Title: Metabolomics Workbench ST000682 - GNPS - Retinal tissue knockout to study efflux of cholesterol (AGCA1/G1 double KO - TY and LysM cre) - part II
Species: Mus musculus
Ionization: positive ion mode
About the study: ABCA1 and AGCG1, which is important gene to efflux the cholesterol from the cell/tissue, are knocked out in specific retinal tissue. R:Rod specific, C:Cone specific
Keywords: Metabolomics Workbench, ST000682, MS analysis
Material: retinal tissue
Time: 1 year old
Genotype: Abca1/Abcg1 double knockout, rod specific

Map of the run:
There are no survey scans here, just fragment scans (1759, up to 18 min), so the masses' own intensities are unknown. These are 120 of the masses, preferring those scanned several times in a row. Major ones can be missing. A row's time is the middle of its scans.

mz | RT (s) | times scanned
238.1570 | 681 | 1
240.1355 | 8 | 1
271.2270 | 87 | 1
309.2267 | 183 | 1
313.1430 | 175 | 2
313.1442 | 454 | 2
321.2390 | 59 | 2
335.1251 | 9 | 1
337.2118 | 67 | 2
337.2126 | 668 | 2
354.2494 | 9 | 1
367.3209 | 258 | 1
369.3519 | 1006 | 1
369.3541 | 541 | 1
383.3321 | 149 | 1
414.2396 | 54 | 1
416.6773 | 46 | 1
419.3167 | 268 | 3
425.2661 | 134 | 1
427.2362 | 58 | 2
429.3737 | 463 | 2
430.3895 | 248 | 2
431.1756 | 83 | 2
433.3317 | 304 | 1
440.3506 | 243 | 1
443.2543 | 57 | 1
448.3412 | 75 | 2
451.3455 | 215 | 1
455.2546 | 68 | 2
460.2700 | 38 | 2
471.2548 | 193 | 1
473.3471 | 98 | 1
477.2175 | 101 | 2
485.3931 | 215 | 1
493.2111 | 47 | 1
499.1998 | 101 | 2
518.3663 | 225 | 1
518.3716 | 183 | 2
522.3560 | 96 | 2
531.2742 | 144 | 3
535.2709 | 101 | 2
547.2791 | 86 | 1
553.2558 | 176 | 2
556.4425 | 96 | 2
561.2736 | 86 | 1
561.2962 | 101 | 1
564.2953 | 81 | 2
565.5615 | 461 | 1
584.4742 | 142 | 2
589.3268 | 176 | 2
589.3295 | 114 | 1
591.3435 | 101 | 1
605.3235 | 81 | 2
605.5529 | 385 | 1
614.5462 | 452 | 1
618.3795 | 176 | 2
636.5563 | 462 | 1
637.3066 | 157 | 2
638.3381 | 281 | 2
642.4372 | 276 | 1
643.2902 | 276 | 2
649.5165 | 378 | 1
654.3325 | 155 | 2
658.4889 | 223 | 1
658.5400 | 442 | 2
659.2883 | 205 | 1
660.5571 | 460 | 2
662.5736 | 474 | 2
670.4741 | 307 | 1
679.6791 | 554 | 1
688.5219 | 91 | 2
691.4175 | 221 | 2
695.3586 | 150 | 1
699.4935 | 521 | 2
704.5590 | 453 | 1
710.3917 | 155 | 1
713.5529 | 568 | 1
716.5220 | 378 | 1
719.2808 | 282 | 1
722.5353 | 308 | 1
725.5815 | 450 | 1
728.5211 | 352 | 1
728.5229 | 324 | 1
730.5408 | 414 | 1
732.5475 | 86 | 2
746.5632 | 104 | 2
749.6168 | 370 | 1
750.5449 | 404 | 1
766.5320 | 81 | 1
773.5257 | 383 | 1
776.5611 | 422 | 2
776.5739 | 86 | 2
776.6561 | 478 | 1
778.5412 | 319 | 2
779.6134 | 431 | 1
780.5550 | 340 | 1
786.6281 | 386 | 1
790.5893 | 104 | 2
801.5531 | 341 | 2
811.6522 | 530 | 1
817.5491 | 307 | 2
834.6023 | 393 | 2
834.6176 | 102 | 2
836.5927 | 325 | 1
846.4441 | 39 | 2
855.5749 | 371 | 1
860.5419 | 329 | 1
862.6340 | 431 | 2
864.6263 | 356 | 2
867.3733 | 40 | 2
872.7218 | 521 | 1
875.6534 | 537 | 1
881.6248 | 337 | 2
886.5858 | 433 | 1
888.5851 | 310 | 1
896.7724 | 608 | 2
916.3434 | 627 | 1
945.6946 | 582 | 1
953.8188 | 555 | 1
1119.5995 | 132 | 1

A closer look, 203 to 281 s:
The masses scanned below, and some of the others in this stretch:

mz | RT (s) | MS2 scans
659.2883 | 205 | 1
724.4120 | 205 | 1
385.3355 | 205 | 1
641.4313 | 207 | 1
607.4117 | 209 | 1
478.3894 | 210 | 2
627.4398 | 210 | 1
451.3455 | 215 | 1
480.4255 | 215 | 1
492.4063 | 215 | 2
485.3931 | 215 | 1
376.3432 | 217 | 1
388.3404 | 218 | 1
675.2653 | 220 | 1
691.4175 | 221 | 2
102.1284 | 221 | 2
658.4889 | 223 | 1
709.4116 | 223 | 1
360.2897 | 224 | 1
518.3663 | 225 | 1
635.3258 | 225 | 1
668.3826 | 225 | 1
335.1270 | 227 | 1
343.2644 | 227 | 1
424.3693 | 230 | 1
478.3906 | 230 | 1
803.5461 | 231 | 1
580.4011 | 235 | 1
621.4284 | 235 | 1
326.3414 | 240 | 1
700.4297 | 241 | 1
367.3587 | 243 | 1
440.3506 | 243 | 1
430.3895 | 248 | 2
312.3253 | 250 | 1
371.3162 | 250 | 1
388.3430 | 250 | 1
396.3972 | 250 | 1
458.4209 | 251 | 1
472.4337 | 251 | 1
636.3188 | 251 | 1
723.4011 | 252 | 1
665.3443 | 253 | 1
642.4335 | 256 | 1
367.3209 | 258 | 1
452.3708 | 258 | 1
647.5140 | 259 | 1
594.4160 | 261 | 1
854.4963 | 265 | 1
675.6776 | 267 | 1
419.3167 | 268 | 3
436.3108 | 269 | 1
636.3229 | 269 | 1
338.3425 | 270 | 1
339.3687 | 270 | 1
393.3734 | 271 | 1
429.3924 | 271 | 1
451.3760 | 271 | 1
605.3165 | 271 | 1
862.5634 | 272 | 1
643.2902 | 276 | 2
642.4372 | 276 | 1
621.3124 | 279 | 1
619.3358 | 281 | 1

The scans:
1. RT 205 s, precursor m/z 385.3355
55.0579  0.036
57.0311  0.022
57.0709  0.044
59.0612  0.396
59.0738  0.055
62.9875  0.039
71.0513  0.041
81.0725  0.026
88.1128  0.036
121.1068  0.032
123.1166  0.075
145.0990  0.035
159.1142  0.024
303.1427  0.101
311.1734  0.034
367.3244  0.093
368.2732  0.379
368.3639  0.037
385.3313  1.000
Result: Precursor loses H2O to 367.3244. Fragments with one fitting formula: 123.1166 C9H15+, 88.1128 C5H14N+, 59.0612 C2H7N2+.

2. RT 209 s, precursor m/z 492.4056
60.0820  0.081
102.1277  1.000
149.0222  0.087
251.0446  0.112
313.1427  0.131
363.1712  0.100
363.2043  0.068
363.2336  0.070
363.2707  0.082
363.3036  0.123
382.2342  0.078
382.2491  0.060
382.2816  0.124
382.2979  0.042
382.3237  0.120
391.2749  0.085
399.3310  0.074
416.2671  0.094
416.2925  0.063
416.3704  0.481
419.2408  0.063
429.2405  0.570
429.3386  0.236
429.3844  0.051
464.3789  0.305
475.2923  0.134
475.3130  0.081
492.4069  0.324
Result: Fragments: 429.3386 C28H45O3+, 102.1277 C6H16N+. Ion formula probably C30H54NO4+.

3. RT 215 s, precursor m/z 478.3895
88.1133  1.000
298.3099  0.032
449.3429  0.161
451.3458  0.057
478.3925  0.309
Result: Ion formula C29H52NO4+; adduct and structure open. This scan alone may not settle the call.

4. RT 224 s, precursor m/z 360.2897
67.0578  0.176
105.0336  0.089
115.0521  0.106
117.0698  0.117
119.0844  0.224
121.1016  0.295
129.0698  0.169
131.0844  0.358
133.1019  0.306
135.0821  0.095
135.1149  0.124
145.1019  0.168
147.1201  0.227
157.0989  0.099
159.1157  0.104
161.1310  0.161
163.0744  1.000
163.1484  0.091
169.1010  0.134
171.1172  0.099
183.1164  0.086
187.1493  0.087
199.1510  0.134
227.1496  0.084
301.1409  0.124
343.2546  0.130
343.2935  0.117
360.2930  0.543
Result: Fragments with one fitting formula: 145.1019 C11H13+, 133.1019 C10H13+, 129.0698 C10H9+, 121.1016 C9H13+, 117.0698 C9H9+.

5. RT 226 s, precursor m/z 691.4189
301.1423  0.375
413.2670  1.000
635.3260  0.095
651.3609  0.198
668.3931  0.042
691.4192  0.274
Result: Likely formula C40H60O8 ([M+Na]+, ion C40H60NaO8+). This scan alone may not settle the call.
Structure candidates for C40H60O8 [M+Na]+, most likely first:
CCC(C)C(=O)c1c(O)c(CC=C(C)C)c(O)c(C(CCCCC(C)C)c2c(O)c(CC=C(C)C)c(O)c(C(O)C(C)CC)c2O)c1O (in silico): 10%
not listed: 90%

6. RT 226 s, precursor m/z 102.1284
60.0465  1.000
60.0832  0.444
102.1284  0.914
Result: Ion formula probably C6H16N+. Much of the strong signal is not assigned to this ion.

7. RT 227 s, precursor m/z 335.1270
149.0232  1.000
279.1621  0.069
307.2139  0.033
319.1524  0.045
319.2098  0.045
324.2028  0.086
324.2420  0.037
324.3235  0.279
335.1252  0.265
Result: [M+Na]+ of C19H20O4; a weak lead is Benzyl butyl phthalate, CCCCOC(=O)c1ccccc1C(=O)OCc1ccccc1 or something close to it. Another ion of the same compound would help confirm this.

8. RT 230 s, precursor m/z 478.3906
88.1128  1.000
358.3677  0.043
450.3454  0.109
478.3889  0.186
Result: Fragments with one fitting formula: 88.1128 C5H14N+. Ranked ion formulas (unconfirmed): C29H52NO4+, score 0.62. The first would be C29H51NO4 as [M+H]+.

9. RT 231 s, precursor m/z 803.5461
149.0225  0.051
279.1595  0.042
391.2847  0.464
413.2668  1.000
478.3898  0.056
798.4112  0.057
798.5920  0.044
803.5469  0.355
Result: Assigned ions: 413.2668 C24H38NaO4+, 279.1595 C16H23O4+. Ion formula probably C48H76NaO8+. Class: Benzene and substituted derivatives.

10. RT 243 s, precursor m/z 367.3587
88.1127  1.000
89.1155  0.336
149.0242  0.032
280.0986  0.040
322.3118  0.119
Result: Ion formula probably C24H47O2+. Much of the strong signal is not assigned to this ion.

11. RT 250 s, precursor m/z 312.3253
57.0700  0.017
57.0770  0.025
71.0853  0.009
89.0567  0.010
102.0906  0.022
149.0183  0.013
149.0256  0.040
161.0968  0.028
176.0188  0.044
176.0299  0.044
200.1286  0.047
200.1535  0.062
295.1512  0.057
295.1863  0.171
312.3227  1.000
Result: Fragments with one fitting formula: 71.0853 C5H11+, 57.0700 C4H9+.

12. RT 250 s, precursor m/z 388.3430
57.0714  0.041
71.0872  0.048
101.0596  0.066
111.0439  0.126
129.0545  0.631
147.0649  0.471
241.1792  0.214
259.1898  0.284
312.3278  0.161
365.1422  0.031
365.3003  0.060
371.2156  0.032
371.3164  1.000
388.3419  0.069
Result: Fragments: 371.3164 C22H43O4+, 312.3278 C20H42NO+, 259.1898 C14H27O4+, 147.0649 C6H11O4+, 129.0545 C6H9O3+, 111.0439 C6H7O2+. Ion formula C22H46NO4+; adduct and structure open. Class: Fatty Acyls.

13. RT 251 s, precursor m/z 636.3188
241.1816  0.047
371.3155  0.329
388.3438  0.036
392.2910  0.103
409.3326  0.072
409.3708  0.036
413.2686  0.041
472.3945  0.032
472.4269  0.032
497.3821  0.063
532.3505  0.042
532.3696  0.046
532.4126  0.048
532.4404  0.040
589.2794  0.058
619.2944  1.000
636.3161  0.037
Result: Assigned ions: 619.2944 C30H49KN2O7P+, 589.2794 C29H47KN2O6P+, 409.3326 C25H45O4+, 392.2910 C22H38N3O3+, 371.3155 C22H43O4+, 241.1816 C14H25O3+. Level 4: C30H52KN3O7P+.

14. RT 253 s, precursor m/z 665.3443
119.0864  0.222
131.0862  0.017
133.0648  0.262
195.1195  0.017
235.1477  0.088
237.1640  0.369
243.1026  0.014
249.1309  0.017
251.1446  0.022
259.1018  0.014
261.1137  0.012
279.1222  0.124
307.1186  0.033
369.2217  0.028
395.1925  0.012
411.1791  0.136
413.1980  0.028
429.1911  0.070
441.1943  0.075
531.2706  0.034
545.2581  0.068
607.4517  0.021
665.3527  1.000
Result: Fragments with one fitting formula: 119.0864 C9H11+. Ranked ion formulas (unconfirmed): C37H49N2O9+, score 0.08.

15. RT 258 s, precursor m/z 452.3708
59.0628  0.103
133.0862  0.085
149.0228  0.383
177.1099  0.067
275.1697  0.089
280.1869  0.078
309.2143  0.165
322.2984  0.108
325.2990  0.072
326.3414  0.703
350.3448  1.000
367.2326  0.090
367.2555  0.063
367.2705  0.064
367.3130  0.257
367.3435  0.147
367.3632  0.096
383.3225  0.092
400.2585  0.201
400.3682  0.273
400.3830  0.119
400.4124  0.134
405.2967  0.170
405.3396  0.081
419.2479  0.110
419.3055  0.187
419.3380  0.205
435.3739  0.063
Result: Ion formula C25H51NNaO4+; adduct and structure open. Another ion of the same compound would help confirm this.

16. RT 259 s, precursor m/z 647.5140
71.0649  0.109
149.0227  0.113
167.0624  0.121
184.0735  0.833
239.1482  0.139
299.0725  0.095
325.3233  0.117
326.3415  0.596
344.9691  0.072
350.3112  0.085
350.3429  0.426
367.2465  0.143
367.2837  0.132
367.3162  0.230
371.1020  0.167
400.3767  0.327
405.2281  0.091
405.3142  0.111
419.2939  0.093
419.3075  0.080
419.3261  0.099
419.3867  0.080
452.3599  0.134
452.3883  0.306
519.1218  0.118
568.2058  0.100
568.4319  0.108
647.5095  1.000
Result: Assigned ions: 350.3429 C23H44NO+, 326.3415 C21H44NO+, 184.0735 C5H15NO4P+. SM 30:1;O2, C35H71N2O6P, [M+H]+; sphingomyelin by its class-specific fragments.

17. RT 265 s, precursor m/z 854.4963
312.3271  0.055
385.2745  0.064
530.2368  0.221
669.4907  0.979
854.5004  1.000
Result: Fragment formulas: 669.4907 C45H65O4+, 385.2745 C25H37O3+. PS 42:11, C48H72NO10P, [M+H]+; phosphatidylserine by its class-specific fragments.

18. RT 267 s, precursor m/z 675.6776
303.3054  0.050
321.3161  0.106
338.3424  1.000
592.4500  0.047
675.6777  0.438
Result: Peaks explained: 338.3424 C22H44NO+, 321.3161 C22H41O+, 303.3054 C22H39+. Ion formula C44H87N2O2+; adduct and structure open. Class: Fatty Acyls.

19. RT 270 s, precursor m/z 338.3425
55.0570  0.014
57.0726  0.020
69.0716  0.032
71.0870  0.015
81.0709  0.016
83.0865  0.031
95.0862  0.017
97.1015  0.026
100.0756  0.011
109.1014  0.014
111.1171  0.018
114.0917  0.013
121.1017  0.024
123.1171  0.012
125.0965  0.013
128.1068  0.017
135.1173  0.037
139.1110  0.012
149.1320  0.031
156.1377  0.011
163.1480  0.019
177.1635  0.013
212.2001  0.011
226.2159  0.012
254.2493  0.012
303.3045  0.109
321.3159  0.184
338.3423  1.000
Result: Assigned product ions: 321.3159 C22H41O+, 303.3045 C22H39+. Ion formula C22H44NO+; adduct and structure open. Class: Fatty Acyls.

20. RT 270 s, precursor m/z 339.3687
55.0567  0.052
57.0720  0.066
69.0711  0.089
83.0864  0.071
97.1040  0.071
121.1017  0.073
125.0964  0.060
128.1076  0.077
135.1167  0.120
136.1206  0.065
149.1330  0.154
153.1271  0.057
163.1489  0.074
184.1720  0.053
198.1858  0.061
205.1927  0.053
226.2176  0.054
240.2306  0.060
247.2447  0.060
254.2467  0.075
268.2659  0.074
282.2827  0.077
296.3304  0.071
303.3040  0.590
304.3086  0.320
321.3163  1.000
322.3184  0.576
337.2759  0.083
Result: Fragments with one fitting formula: 135.1167 C10H15+, 128.1076 C7H14NO+, 125.0964 C8H13O+, 121.1017 C9H13+, 83.0864 C6H11+.

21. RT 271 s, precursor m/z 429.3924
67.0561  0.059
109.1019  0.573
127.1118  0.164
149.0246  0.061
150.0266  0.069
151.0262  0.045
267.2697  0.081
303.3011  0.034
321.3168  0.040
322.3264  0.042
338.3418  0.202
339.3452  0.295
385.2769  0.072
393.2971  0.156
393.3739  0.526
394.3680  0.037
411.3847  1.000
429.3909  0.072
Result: Ion formula probably C26H53O4+. This scan alone may not settle the call.

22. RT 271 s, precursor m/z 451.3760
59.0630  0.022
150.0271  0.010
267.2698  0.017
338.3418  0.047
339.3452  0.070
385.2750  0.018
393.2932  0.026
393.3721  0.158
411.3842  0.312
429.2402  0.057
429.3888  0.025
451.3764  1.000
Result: Likely formula C26H52O4 ([M+Na]+, ion C26H52NaO4+). Class: Fatty Acyls. Another ion of the same compound would help confirm this.

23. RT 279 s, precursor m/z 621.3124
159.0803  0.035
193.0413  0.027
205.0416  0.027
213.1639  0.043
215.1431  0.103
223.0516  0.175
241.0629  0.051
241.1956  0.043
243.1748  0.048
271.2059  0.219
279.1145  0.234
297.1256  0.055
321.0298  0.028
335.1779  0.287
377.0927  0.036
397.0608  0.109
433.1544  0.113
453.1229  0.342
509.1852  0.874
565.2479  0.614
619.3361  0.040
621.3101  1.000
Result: Assigned product ions: 565.2479 C29H43O7P2+, 509.1852 C25H35O7P2+, 453.1229 C21H27O7P2+, 335.1779 C19H28O3P+, 279.1145 C15H20O3P+, 271.2059 C19H27O+. Likely formula C33H50O7P2 ([M+H]+, ion C33H51O7P2+). Class: Benzene and substituted derivatives.

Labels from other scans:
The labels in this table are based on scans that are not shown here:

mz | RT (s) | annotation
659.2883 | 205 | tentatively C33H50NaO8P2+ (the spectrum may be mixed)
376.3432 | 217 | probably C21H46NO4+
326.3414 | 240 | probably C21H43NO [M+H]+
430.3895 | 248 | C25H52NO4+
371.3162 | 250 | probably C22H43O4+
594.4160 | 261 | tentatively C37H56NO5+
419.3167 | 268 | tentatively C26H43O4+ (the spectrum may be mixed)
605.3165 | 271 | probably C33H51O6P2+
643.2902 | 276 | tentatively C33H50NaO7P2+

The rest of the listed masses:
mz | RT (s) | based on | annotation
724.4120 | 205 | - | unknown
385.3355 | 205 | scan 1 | unknown
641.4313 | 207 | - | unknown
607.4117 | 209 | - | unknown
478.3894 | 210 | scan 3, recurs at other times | probably C29H52NO4+ (perhaps background, or a peak's tail)
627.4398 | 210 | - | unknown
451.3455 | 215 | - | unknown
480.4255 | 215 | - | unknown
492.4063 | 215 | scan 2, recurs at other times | tentatively C30H54NO4+ (perhaps background, or a peak's tail)
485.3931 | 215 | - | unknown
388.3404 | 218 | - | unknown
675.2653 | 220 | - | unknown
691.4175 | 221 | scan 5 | probably C40H60O8 [M+Na]+
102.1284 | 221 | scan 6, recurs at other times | tentatively C6H16N+ (the spectrum may be mixed) (perhaps background, or a peak's tail)
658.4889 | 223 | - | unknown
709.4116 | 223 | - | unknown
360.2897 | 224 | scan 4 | unknown
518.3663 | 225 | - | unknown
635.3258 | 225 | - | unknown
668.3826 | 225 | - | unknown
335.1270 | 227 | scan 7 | tentatively Benzyl butyl phthalate or an isomer, C19H20O4 [M+Na]+, usually a lab contaminant
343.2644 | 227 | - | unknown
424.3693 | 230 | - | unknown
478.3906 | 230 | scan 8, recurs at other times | unknown (perhaps background, or a peak's tail)
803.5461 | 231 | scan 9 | tentatively C48H76NaO8+
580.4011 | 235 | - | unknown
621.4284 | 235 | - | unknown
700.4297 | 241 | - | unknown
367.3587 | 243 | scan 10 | tentatively C24H47O2+ (the spectrum may be mixed)
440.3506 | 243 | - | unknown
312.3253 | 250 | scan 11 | unknown
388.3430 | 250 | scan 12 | C22H46NO4+
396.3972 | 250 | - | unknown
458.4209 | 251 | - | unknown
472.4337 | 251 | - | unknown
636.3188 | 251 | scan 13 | C30H52KN3O7P+
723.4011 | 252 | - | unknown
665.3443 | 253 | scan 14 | unknown
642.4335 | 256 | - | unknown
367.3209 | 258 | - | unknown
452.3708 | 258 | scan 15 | probably C25H51NNaO4+
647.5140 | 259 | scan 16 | SM 30:1;O2, C35H71N2O6P [M+H]+
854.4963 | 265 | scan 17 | PS 42:11, C48H72NO10P [M+H]+
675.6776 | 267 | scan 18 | C44H87N2O2+
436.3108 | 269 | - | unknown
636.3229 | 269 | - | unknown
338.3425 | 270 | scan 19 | C22H44NO+
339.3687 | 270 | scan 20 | unknown
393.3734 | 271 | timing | probably [M+H-2H2O]+ of the molecule that gives 451.3760 (C26H52O4)
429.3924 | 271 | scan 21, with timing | probably [M+H]+ of the molecule that gives 451.3760 (C26H52O4)
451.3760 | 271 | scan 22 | probably C26H52O4 [M+Na]+
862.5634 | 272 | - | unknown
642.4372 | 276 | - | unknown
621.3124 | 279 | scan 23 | probably C33H50O7P2 [M+H]+
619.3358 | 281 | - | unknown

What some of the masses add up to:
- At 271 s, 3 masses probably come from one molecule, C26H52O4: 451.3760 [M+Na]+, 429.3924 [M+H]+ and 393.3734 [M+H-2H2O]+.